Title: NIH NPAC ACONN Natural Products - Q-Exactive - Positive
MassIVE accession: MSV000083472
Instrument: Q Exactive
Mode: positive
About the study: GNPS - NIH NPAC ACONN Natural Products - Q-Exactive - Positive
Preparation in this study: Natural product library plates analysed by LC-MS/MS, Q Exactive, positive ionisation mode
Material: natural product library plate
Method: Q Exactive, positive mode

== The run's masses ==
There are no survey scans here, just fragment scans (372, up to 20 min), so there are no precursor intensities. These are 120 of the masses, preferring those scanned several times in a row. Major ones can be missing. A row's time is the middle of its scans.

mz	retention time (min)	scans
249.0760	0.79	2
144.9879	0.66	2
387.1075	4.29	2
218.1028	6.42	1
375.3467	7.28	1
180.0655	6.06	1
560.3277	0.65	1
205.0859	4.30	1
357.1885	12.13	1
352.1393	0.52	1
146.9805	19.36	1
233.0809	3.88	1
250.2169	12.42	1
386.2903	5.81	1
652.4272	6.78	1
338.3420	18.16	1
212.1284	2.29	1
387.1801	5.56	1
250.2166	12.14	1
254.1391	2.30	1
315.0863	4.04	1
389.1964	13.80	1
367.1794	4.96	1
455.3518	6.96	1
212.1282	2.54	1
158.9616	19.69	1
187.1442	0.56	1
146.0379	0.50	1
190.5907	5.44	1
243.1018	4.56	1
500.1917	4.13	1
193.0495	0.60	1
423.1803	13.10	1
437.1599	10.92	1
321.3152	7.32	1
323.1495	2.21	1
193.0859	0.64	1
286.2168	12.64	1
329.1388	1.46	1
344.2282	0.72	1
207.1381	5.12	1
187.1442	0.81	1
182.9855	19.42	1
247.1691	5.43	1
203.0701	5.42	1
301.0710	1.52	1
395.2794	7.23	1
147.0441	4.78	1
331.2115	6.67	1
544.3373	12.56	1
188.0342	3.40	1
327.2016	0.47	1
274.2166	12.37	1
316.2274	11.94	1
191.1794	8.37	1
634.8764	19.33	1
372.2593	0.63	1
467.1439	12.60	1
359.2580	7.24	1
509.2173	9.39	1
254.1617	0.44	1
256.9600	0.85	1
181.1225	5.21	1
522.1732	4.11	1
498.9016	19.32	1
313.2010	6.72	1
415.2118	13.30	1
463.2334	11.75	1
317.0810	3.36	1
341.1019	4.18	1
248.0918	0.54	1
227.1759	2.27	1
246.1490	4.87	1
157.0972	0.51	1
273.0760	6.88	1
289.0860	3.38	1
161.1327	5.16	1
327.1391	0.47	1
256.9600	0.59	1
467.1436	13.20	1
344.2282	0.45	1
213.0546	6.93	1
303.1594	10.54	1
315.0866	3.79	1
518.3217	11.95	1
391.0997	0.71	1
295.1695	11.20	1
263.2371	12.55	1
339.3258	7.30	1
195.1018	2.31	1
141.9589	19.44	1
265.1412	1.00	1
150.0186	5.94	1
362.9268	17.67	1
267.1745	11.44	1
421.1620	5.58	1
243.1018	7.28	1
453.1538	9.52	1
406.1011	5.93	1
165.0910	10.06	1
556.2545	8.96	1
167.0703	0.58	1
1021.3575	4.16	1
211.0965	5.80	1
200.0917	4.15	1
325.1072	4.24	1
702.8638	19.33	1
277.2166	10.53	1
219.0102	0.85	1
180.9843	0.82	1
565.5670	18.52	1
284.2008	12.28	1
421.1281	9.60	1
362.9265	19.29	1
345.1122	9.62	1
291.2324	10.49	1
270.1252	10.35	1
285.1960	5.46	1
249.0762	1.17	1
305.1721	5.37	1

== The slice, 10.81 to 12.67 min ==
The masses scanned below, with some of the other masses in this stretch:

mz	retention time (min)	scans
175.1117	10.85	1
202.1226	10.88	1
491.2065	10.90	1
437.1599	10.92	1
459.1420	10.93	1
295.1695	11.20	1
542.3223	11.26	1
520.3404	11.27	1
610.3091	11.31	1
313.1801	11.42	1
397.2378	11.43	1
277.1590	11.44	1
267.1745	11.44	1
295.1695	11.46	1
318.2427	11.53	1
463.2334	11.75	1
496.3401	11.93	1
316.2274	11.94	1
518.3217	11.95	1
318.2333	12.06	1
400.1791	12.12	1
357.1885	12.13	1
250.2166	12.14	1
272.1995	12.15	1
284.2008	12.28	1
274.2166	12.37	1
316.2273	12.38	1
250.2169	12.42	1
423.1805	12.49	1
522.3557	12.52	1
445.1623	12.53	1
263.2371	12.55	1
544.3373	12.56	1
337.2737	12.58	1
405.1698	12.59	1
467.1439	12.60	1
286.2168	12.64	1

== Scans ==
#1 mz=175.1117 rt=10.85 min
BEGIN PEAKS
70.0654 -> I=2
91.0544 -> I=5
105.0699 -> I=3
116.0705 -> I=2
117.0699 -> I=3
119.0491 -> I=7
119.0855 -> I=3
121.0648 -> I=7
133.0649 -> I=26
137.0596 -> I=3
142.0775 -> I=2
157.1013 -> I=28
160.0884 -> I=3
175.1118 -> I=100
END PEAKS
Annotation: Ion formula C12H15O+; adduct and structure open. Estimated probability 1.00.
Assigned peaks: m/z 91.0544 C7H7+; m/z 105.0699 C8H9+; m/z 117.0699 C9H9+; m/z 119.0491 C8H7O+; m/z 119.0855 C9H11+; m/z 121.0648 C8H9O+; m/z 133.0649 C9H9O+; m/z 157.1013 C12H13+; m/z 160.0884 C11H12O+•; m/z 175.1118 C12H15O+ (precursor)

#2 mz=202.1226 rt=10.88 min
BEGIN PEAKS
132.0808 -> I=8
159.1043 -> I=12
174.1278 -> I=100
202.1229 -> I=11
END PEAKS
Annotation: Ion formula C13H16NO+; adduct and structure open. Estimated probability 1.00.
Assigned peaks: m/z 132.0808 C9H10N+; m/z 159.1043 C11H13N+•; m/z 174.1278 C12H16N+; m/z 202.1229 C13H16NO+ (precursor)

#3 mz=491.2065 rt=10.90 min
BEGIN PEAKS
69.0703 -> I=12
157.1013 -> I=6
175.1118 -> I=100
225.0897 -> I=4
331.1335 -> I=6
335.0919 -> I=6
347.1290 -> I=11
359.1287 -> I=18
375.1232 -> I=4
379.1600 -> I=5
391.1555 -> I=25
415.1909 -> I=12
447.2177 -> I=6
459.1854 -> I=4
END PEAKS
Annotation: Low-mass fragments fit 157.1013 C12H13+, 69.0703 C5H9+. No formula scored well. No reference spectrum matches.

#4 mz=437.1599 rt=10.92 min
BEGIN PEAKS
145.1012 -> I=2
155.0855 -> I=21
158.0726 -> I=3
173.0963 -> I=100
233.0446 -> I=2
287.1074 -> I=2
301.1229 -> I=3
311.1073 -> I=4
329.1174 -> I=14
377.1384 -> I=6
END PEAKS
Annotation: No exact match. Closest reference: methyl 3-(3,4-dihydroxyphenyl)-2-[(2,2-dimethylchromen-6-yl)methyl]-4-methoxy-5-oxofuran-2-carboxylate, COC(=O)C1(Cc2ccc3c(c2)C=CC(C)(C)O3)OC(=O)C(OC)=C1c1ccc(O)c(O)c1 ([M+H]+ 453.1544), shifted by -15.9949 (-O). Likely C25H24O7, observed as [M+H]+. Reads as one oxygen fewer (a deoxy form).
Assigned peaks: m/z 145.1012 C11H13+; m/z 155.0855 C12H11+; m/z 173.0963 C12H13O+; m/z 287.1074 C20H15O2+; m/z 301.1229 C21H17O2+; m/z 311.1073 C22H15O2+; m/z 329.1174 C22H17O3+; m/z 377.1384 C23H21O5+

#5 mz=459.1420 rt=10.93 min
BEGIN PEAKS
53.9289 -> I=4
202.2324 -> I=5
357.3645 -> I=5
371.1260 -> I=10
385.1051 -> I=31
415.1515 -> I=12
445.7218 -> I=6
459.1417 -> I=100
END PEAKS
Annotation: Comes out with scan 4, and together they fit one molecule, C25H24O7, as [M+H]+ there and [M+Na]+ here. The ion is then C25H24NaO7+.
Assigned peaks: m/z 371.1260 C22H20NaO4+; m/z 385.1051 C22H18NaO5+; m/z 415.1515 C24H24NaO5+; m/z 459.1417 C25H24NaO7+ (precursor)

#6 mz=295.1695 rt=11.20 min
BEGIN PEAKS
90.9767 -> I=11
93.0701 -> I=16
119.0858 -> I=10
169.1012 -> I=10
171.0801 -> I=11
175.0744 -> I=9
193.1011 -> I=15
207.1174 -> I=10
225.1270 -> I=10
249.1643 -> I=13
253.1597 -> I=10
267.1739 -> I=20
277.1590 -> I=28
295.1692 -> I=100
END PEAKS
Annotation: Ion formula C20H23O2+; adduct and structure open. Estimated probability 0.99.
Assigned peaks: m/z 93.0701 C7H9+; m/z 119.0858 C9H11+; m/z 169.1012 C13H13+; m/z 171.0801 C12H11O+; m/z 175.0744 C11H11O2+; m/z 193.1011 C15H13+; m/z 207.1174 C16H15+; m/z 225.1270 C16H17O+; m/z 249.1643 C19H21+; m/z 253.1597 C18H21O+; m/z 267.1739 C19H23O+; m/z 277.1590 C20H21O+; m/z 295.1692 C20H23O2+ (precursor)

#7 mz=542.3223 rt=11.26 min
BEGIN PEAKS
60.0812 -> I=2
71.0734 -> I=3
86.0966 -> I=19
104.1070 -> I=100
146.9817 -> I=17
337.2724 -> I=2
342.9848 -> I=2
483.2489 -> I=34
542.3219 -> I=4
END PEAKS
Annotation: Ion C26H50NNaO7P+, likely [M+Na]+ of C26H50NO7P; structure open. Estimated probability 0.97.
Assigned peaks: m/z 86.0966 C5H12N+; m/z 104.1070 C5H14NO+; m/z 146.9817 C2H5NaO4P+; m/z 483.2489 C23H41NaO7P+; m/z 542.3219 C26H50NNaO7P+ (precursor)

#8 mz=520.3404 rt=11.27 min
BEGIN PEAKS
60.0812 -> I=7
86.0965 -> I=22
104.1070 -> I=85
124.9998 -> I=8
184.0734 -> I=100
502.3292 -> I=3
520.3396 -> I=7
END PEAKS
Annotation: Appears at about the same time as scan 7, and together they fit one molecule, C26H50NO7P, as [M+Na]+ there and [M+H]+ here. Level 3: LPC 18:2 | C26H50NO7P | [M+H]+.
Assigned peaks: m/z 60.0812 C3H10N+; m/z 86.0965 C5H12N+; m/z 104.1070 C5H14NO+; m/z 124.9998 C2H6O4P+; m/z 184.0734 C5H15NO4P+; m/z 520.3396 C26H51NO7P+ (precursor)

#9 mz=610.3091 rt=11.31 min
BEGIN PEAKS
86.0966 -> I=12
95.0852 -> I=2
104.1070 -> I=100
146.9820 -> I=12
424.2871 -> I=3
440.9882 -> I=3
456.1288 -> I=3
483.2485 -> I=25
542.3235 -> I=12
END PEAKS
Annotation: Low-mass fragments fit 104.1070 C5H14NO+, 86.0966 C5H12N+. Often a marker: 104.1070 (choline); isomers are possible. No formula scored well. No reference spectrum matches.

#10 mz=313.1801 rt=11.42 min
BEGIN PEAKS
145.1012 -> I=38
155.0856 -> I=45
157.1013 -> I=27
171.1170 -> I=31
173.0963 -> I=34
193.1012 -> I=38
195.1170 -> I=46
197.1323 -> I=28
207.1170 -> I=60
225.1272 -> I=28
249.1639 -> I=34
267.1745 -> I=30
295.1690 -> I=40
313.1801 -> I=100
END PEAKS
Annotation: Ion formula C20H25O3+; adduct and structure open. Estimated probability 0.99.
Assigned peaks: m/z 145.1012 C11H13+; m/z 155.0856 C12H11+; m/z 157.1013 C12H13+; m/z 171.1170 C13H15+; m/z 173.0963 C12H13O+; m/z 193.1012 C15H13+; m/z 195.1170 C15H15+; m/z 197.1323 C15H17+; m/z 207.1170 C16H15+; m/z 225.1272 C16H17O+; m/z 249.1639 C19H21+; m/z 267.1745 C19H23O+; m/z 295.1690 C20H23O2+; m/z 313.1801 C20H25O3+ (precursor)

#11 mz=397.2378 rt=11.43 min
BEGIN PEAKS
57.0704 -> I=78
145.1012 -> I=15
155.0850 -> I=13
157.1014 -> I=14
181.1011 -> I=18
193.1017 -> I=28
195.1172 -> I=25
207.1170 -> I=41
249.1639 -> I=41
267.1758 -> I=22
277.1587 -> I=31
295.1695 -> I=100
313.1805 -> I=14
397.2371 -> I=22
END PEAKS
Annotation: Best ion formula, uncertain: C25H33O4+. Estimated probability 0.69.
Assigned peaks: m/z 57.0704 C4H9+; m/z 145.1012 C11H13+; m/z 155.0850 C12H11+; m/z 157.1014 C12H13+; m/z 181.1011 C14H13+; m/z 193.1017 C15H13+; m/z 195.1172 C15H15+; m/z 207.1170 C16H15+; m/z 249.1639 C19H21+; m/z 277.1587 C20H21O+; m/z 295.1695 C20H23O2+; m/z 313.1805 C20H25O3+; m/z 397.2371 C25H33O4+ (precursor)

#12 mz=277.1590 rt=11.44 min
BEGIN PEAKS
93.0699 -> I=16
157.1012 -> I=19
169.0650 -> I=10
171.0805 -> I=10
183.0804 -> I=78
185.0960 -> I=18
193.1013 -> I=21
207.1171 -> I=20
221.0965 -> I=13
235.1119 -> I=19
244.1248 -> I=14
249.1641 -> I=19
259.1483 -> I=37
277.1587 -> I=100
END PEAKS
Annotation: Ion formula C20H21O+; adduct and structure open. Estimated probability 0.91.
Assigned peaks: m/z 93.0699 C7H9+; m/z 157.1012 C12H13+; m/z 169.0650 C12H9O+; m/z 171.0805 C12H11O+; m/z 183.0804 C13H11O+; m/z 185.0960 C13H13O+; m/z 193.1013 C15H13+; m/z 207.1171 C16H15+; m/z 221.0965 C16H13O+; m/z 235.1119 C17H15O+; m/z 244.1248 C19H16+•; m/z 249.1641 C19H21+; m/z 259.1483 C20H19+; m/z 277.1587 C20H21O+ (precursor)

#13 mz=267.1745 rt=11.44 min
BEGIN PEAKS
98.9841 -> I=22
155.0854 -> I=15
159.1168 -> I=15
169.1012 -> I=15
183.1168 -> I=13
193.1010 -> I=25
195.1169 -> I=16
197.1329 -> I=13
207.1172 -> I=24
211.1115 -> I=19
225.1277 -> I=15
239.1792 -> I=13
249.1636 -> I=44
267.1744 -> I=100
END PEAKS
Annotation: Ion formula C19H23O+; adduct and structure open. Estimated probability 1.00.
Assigned peaks: m/z 155.0854 C12H11+; m/z 159.1168 C12H15+; m/z 169.1012 C13H13+; m/z 183.1168 C14H15+; m/z 193.1010 C15H13+; m/z 195.1169 C15H15+; m/z 197.1329 C15H17+; m/z 207.1172 C16H15+; m/z 211.1115 C15H15O+; m/z 225.1277 C16H17O+; m/z 239.1792 C18H23+; m/z 249.1636 C19H21+; m/z 267.1744 C19H23O+ (precursor)

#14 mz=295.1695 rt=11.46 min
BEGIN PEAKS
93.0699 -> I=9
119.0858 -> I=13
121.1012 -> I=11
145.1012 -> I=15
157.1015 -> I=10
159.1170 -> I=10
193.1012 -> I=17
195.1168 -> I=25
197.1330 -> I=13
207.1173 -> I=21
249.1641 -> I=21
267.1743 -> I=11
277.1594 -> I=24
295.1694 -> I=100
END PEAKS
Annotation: Ion formula C20H23O2+; adduct and structure open. Estimated probability 0.99.
Assigned peaks: m/z 93.0699 C7H9+; m/z 119.0858 C9H11+; m/z 121.1012 C9H13+; m/z 145.1012 C11H13+; m/z 157.1015 C12H13+; m/z 159.1170 C12H15+; m/z 193.1012 C15H13+; m/z 195.1168 C15H15+; m/z 197.1330 C15H17+; m/z 207.1173 C16H15+; m/z 249.1641 C19H21+; m/z 267.1743 C19H23O+; m/z 277.1594 C20H21O+; m/z 295.1694 C20H23O2+ (precursor)

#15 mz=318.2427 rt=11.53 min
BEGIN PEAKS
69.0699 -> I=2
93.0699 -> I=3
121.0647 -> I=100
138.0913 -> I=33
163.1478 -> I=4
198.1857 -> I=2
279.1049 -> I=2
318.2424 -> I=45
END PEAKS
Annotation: Ion formula C20H32NO2+; adduct and structure open. Estimated probability 1.00.
Assigned peaks: m/z 121.0647 C8H9O+; m/z 138.0913 C8H12NO+; m/z 318.2424 C20H32NO2+ (precursor)

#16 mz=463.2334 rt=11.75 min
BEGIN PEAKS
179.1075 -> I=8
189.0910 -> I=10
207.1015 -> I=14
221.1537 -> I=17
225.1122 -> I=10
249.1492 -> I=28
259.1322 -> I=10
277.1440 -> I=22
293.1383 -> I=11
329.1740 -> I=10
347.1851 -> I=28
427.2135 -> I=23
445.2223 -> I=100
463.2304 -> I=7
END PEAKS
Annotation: Best ion formula, uncertain: C25H35O8+. Estimated probability 0.76.
Assigned peaks: m/z 179.1075 C11H15O2+; m/z 189.0910 C12H13O2+; m/z 207.1015 C12H15O3+; m/z 221.1537 C14H21O2+; m/z 225.1122 C12H17O4+; m/z 249.1492 C15H21O3+; m/z 259.1322 C16H19O3+; m/z 277.1440 C16H21O4+; m/z 293.1383 C16H21O5+; m/z 329.1740 C20H25O4+; m/z 347.1851 C20H27O5+; m/z 445.2223 C25H33O7+; m/z 463.2304 C25H35O8+ (precursor)

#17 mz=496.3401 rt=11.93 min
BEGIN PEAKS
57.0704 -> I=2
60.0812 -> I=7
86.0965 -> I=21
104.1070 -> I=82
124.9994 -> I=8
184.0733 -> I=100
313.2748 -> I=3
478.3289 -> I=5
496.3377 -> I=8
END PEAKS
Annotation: lysophosphatidylcholine; LPC 16:0; C24H50NO7P; [M+H]+. The spectrum gives chain length, not branching or attachment site.
Assigned peaks: m/z 60.0812 C3H10N+; m/z 86.0965 C5H12N+; m/z 104.1070 C5H14NO+; m/z 124.9994 C2H6O4P+; m/z 184.0733 C5H15NO4P+; m/z 478.3289 C24H49NO6P+; m/z 496.3377 C24H51NO7P+ (precursor)

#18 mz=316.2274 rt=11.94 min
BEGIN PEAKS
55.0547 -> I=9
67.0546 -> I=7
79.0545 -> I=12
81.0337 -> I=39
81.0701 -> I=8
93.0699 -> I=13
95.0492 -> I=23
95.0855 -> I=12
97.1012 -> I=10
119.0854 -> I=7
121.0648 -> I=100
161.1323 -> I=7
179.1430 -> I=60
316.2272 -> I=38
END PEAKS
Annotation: Ion formula C20H30NO2+; adduct and structure open. Estimated probability 1.00.
Assigned peaks: m/z 55.0547 C4H7+; m/z 67.0546 C5H7+; m/z 79.0545 C6H7+; m/z 81.0337 C5H5O+; m/z 81.0701 C6H9+; m/z 93.0699 C7H9+; m/z 95.0492 C6H7O+; m/z 95.0855 C7H11+; m/z 97.1012 C7H13+; m/z 119.0854 C9H11+; m/z 121.0648 C8H9O+; m/z 161.1323 C12H17+; m/z 179.1430 C12H19O+; m/z 316.2272 C20H30NO2+ (precursor)

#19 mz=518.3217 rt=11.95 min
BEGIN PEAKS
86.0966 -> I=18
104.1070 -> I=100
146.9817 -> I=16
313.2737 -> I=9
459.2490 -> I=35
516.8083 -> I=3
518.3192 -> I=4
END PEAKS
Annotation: Appears at about the same time as scan 17, and the two masses fit one molecule, C24H50NO7P, as [M+H]+ there and [M+Na]+ here. LPC 16:0, C24H50NO7P, [M+Na]+ (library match).
Assigned peaks: m/z 86.0966 C5H12N+; m/z 104.1070 C5H14NO+; m/z 146.9817 C2H5NaO4P+; m/z 313.2737 C19H37O3+; m/z 459.2490 C21H41NaO7P+; m/z 518.3192 C24H50NNaO7P+ (precursor)

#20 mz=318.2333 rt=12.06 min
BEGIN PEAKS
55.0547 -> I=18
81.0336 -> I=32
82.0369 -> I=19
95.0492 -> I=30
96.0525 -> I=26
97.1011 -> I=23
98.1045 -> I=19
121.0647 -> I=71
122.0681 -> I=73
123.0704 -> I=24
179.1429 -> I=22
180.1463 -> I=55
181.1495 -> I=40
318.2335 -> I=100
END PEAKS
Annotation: Low-mass fragments fit 97.1011 C7H13+, 95.0492 C6H7O+, 81.0336 C5H5O+, 55.0547 C4H7+. No formula scored well. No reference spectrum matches.

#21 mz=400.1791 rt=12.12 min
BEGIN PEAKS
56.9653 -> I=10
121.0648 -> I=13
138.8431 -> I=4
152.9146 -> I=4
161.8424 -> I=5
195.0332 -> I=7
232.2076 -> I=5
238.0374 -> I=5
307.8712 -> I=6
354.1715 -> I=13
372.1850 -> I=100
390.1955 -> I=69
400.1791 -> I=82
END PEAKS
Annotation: Best ion formula, uncertain: C22H27ClN3O2+.

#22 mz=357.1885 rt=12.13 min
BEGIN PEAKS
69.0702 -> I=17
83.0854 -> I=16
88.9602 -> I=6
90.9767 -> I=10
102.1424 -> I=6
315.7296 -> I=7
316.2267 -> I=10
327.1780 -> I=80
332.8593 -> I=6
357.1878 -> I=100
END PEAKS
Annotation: Losses from the precursor: CH2O to 327.1780. Formula candidates: C22H29O2S+ 0.59; C16H30NaO7+ 0.12. Assuming C22H29O2S+: fragment formulas: 327.1780 C21H27OS+, 83.0854 C6H11+, 69.0702 C5H9+. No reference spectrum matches.

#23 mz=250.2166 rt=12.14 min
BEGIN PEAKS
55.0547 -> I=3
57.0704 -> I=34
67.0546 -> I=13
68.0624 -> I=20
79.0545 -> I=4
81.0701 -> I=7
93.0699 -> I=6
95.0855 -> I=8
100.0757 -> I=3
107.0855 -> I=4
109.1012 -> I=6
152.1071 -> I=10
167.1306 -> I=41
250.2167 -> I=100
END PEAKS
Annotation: Tentatively the lipid FA 12:3 amide of isobutylamine (C16H27NO, [M+H]+). Estimated probability 0.65.
Assigned peaks: m/z 55.0547 C4H7+; m/z 57.0704 C4H9+; m/z 67.0546 C5H7+; m/z 79.0545 C6H7+; m/z 81.0701 C6H9+; m/z 93.0699 C7H9+; m/z 95.0855 C7H11+; m/z 100.0757 C5H10NO+; m/z 107.0855 C8H11+; m/z 109.1012 C8H13+; m/z 152.1071 C9H14NO+; m/z 250.2167 C16H28NO+ (precursor)

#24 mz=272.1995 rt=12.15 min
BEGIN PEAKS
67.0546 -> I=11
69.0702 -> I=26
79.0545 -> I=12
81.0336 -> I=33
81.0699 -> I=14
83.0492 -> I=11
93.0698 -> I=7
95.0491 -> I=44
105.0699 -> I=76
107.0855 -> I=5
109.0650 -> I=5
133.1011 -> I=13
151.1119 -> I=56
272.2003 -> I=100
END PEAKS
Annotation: Comes out with scan 23, and the two masses fit one molecule, C16H27NO, as [M+H]+ there and [M+Na]+ here. Going by this scan only: Low-mass fragments fit 151.1119 C10H15O+, 133.1011 C10H13+, 109.0650 C7H9O+, 107.0855 C8H11+, 105.0699 C8H9+, 95.0491 C6H7O+, 93.0698 C7H9+, 83.0492 C5H7O+, 81.0699 C6H9+, 81.0336 C5H5O+, 79.0545 C6H7+, 69.0702 C5H9+, 67.0546 C5H7+. No formula scored well. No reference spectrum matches.

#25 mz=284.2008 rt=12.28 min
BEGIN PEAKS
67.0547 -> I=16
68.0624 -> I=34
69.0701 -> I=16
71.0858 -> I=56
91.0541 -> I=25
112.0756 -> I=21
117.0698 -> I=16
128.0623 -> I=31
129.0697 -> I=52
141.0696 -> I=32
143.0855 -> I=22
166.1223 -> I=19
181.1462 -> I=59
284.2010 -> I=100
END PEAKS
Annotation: Likely the lipid FA 14:7 amide of isoamylamine (C19H25NO, [M+H]+). Estimated probability 0.78.
Assigned peaks: m/z 67.0547 C5H7+; m/z 69.0701 C5H9+; m/z 71.0858 C5H11+; m/z 91.0541 C7H7+; m/z 112.0756 C6H10NO+; m/z 117.0698 C9H9+; m/z 128.0623 C10H8+•; m/z 129.0697 C10H9+; m/z 141.0696 C11H9+; m/z 143.0855 C11H11+; m/z 166.1223 C10H16NO+; m/z 284.2010 C19H26NO+ (precursor)

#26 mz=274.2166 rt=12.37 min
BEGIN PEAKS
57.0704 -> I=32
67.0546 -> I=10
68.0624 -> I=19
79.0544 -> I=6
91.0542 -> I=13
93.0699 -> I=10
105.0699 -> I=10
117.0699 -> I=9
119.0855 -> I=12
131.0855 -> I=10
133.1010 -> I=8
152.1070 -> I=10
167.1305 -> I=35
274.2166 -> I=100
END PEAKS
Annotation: Tentatively the lipid FA 14:5 amide of isobutylamine (C18H27NO, [M+H]+). Estimated probability 0.69.
Assigned peaks: m/z 57.0704 C4H9+; m/z 67.0546 C5H7+; m/z 79.0544 C6H7+; m/z 91.0542 C7H7+; m/z 93.0699 C7H9+; m/z 105.0699 C8H9+; m/z 117.0699 C9H9+; m/z 119.0855 C9H11+; m/z 131.0855 C10H11+; m/z 133.1010 C10H13+; m/z 152.1070 C9H14NO+; m/z 274.2166 C18H28NO+ (precursor)

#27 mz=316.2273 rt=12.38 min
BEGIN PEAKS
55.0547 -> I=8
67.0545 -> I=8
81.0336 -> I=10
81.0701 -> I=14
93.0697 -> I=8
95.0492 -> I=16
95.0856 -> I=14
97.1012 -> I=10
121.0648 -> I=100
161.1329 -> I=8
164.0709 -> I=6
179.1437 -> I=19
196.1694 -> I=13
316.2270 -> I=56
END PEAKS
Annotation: Ion C20H30NO2+, likely [M+H]+ of C20H29NO2; structure open. Estimated probability 0.93. Class: Phenols.
Assigned peaks: m/z 55.0547 C4H7+; m/z 67.0545 C5H7+; m/z 81.0336 C5H5O+; m/z 81.0701 C6H9+; m/z 93.0697 C7H9+; m/z 95.0492 C6H7O+; m/z 95.0856 C7H11+; m/z 97.1012 C7H13+; m/z 121.0648 C8H9O+; m/z 161.1329 C12H17+; m/z 164.0709 C9H10NO2+; m/z 179.1437 C12H19O+; m/z 196.1694 C12H22NO+; m/z 316.2270 C20H30NO2+ (precursor)

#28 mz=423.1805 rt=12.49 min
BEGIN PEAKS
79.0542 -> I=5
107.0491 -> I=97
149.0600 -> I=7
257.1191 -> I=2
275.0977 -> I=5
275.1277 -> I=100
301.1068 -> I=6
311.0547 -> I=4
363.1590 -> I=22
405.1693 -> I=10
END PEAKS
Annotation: Ion C25H27O6+, likely [M+H]+ of C25H26O6; structure open. Estimated probability 1.00. Class: Benzopyrans.
Ranked candidates for C25H26O6 [M+H]+: CC1Oc2c3c(c(C(CC(=O)O)c4ccccc4)c(O)c2C(=O)C1C)OC(C)(C)C=C3 19%; CC1Oc2c(c(O)c3c(c2C(CC(=O)O)c2ccccc2)OC(C)(C)C=C3)C(=O)C1C 19%; something else 62%
Assigned peaks: m/z 79.0542 C6H7+; m/z 107.0491 C7H7O+; m/z 149.0600 C9H9O2+; m/z 275.1277 C16H19O4+; m/z 301.1068 C17H17O5+; m/z 363.1590 C23H23O4+; m/z 405.1693 C25H25O5+

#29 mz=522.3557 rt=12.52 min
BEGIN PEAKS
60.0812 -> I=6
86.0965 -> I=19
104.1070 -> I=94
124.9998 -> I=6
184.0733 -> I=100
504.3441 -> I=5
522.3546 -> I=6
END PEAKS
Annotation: [M+H]+ of LPC 18:1, C26H52NO7P (rule-based lipid annotation).
Assigned peaks: m/z 60.0812 C3H10N+; m/z 86.0965 C5H12N+; m/z 104.1070 C5H14NO+; m/z 124.9998 C2H6O4P+; m/z 184.0733 C5H15NO4P+; m/z 504.3441 C26H51NO6P+; m/z 522.3546 C26H53NO7P+ (precursor)

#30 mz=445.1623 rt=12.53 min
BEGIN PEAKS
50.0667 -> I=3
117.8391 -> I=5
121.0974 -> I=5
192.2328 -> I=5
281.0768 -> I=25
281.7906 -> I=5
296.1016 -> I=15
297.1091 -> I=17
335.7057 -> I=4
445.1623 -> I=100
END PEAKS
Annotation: Appears at about the same time as scan 28, and together they fit one molecule, C25H26O6, as [M+H]+ there and [M+Na]+ here. The ion is then C25H26NaO6+.

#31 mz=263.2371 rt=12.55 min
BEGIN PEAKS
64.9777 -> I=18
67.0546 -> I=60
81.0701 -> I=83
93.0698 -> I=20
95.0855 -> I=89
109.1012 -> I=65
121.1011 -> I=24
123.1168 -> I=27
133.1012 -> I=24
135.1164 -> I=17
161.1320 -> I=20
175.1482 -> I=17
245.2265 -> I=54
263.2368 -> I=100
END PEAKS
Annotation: Ion formula C18H31O+; adduct and structure open. Estimated probability 1.00. Class: Fatty Acyls.
Assigned peaks: m/z 67.0546 C5H7+; m/z 81.0701 C6H9+; m/z 93.0698 C7H9+; m/z 95.0855 C7H11+; m/z 109.1012 C8H13+; m/z 121.1011 C9H13+; m/z 123.1168 C9H15+; m/z 133.1012 C10H13+; m/z 135.1164 C10H15+; m/z 161.1320 C12H17+; m/z 175.1482 C13H19+; m/z 245.2265 C18H29+; m/z 263.2368 C18H31O+ (precursor)

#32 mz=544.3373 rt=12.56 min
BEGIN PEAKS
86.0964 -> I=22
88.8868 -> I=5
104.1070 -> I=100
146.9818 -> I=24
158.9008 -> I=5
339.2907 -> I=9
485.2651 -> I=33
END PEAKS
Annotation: Comes out with scan 29, and together they fit one molecule, C26H52NO7P, as [M+H]+ there and [M+Na]+ here. [M+Na]+ of LPC 18:1, C26H52NO7P; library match, given at the level the spectrum supports. Double-bond position and branching are not determined.
Assigned peaks: m/z 86.0964 C5H12N+; m/z 104.1070 C5H14NO+; m/z 146.9818 C2H5NaO4P+; m/z 485.2651 C23H43NaO7P+

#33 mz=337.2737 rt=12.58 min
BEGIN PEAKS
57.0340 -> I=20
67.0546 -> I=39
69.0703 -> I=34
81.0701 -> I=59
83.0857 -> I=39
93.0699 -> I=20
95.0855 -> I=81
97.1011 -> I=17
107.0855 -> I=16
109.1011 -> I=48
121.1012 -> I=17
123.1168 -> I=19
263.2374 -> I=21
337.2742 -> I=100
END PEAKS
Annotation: [M+H-H2O]+ of MG 18:2, C21H38O4. Estimated probability 0.91.
Assigned peaks: m/z 57.0340 C3H5O+; m/z 67.0546 C5H7+; m/z 69.0703 C5H9+; m/z 81.0701 C6H9+; m/z 83.0857 C6H11+; m/z 93.0699 C7H9+; m/z 95.0855 C7H11+; m/z 97.1011 C7H13+; m/z 107.0855 C8H11+; m/z 109.1011 C8H13+; m/z 121.1012 C9H13+; m/z 123.1168 C9H15+; m/z 263.2374 C18H31O+; m/z 337.2742 C21H37O3+ (precursor)

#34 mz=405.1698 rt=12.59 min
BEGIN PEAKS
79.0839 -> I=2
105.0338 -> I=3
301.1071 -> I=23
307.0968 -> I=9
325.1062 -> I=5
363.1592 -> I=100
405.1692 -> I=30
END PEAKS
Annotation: Ion formula C25H25O5+; adduct and structure open. Estimated probability 1.00.
Ranked candidates for C25H26O6 [M+H-H2O]+: CC1Oc2c(c(O)c3c(c2C(CC(=O)O)c2ccccc2)OC(C)(C)C=C3)C(=O)C1C 11%; CC1Oc2c3c(c(C(CC(=O)O)c4ccccc4)c(O)c2C(=O)C1C)OC(C)(C)C=C3 6%; something else 83%
Assigned peaks: m/z 301.1071 C17H17O5+; m/z 307.0968 C19H15O4+; m/z 325.1062 C19H17O5+; m/z 363.1592 C23H23O4+; m/z 405.1692 C25H25O5+ (precursor)

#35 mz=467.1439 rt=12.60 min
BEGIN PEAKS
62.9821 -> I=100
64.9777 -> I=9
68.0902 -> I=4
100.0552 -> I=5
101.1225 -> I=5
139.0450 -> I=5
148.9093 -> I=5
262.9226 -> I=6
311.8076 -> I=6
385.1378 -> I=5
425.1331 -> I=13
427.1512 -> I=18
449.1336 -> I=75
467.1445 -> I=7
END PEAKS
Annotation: Losses from the precursor: H2O to 449.1336, C2H2O to 425.1331. No formula scored well. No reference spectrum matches.

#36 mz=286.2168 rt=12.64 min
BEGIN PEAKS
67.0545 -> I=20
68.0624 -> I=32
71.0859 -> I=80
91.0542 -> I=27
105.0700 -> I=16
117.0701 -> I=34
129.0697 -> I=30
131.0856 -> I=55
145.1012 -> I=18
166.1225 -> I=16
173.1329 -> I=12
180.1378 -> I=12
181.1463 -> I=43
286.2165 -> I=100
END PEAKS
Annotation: Ion C19H28NO+, likely [M+H]+ of C19H27NO; structure open. Estimated probability 0.92.
Assigned peaks: m/z 67.0545 C5H7+; m/z 71.0859 C5H11+; m/z 91.0542 C7H7+; m/z 105.0700 C8H9+; m/z 117.0701 C9H9+; m/z 129.0697 C10H9+; m/z 131.0856 C10H11+; m/z 145.1012 C11H13+; m/z 166.1225 C10H16NO+; m/z 173.1329 C13H17+; m/z 180.1378 C11H18NO+; m/z 286.2165 C19H28NO+ (precursor)

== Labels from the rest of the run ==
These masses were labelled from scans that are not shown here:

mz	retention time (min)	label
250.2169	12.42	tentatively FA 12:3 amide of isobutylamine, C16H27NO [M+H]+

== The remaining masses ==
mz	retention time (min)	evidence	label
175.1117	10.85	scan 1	C12H15O+
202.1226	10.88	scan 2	C13H16NO+
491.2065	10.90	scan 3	not assigned
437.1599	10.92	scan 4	probably C25H24O7 [M+H]+
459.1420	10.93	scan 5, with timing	probably [M+Na]+ of the molecule that gives 437.1599 (C25H24O7)
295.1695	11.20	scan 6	C20H23O2+
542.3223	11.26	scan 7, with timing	probably [M+Na]+ of the molecule that gives 520.3404 (LPC 18:2)
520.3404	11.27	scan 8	LPC 18:2, C26H50NO7P [M+H]+
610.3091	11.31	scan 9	not assigned
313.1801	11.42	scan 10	C20H25O3+
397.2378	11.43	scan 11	tentatively C25H33O4+
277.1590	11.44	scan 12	C20H21O+
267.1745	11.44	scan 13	C19H23O+
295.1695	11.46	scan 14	C20H23O2+
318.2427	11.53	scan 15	C20H32NO2+
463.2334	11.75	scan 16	tentatively C25H35O8+
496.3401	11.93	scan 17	LPC 16:0, C24H50NO7P [M+H]+
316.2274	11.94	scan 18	C20H30NO2+
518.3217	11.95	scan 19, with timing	probably [M+Na]+ of the molecule that gives 496.3401 (LPC 16:0)
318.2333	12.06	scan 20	not assigned
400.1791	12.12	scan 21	tentatively C22H27ClN3O2+
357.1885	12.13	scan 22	not assigned
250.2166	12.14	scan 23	tentatively FA 12:3 amide of isobutylamine, C16H27NO [M+H]+
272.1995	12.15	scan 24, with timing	probably [M+Na]+ of the molecule that gives 250.2166 (tentatively FA 12:3 amide of isobutylamine)
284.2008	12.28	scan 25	likely FA 14:7 amide of isoamylamine, C19H25NO [M+H]+
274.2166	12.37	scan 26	tentatively FA 14:5 amide of isobutylamine, C18H27NO [M+H]+
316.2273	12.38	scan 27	probably C20H29NO2 [M+H]+
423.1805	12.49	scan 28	probably C25H26O6 [M+H]+
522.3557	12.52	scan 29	LPC 18:1, C26H52NO7P [M+H]+
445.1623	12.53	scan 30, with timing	probably [M+Na]+ of the molecule that gives 423.1805 (C25H26O6)
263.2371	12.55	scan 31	C18H31O+
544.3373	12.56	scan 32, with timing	probably [M+Na]+ of the molecule that gives 522.3557 (LPC 18:1)
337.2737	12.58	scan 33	MG 18:2, C21H38O4 [M+H-H2O]+
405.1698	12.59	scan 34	C25H25O5+
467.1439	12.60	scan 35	not assigned
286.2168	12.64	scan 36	probably C19H27NO [M+H]+

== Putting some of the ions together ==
- At 10.92 min, 2 masses probably come from one molecule, C25H24O7: 437.1599 [M+H]+ and 459.1420 [M+Na]+.
- At 11.27 min, 2 masses probably come from one molecule, LPC 18:2 (C26H50NO7P): 520.3404 [M+H]+ and 542.3223 [M+Na]+.
- At 11.93 min, 2 masses probably come from one molecule, LPC 16:0 (C24H50NO7P): 496.3401 [M+H]+ and 518.3217 [M+Na]+.
- At 12.14 min, 2 masses probably come from one molecule, tentatively FA 12:3 amide of isobutylamine (C16H27NO): 250.2166 [M+H]+ and 272.1995 [M+Na]+.
- At 12.49 min, 2 masses probably come from one molecule, C25H26O6: 423.1805 [M+H]+ and 445.1623 [M+Na]+.
- At 12.52 min, 2 masses probably come from one molecule, LPC 18:1 (C26H52NO7P): 522.3557 [M+H]+ and 544.3373 [M+Na]+.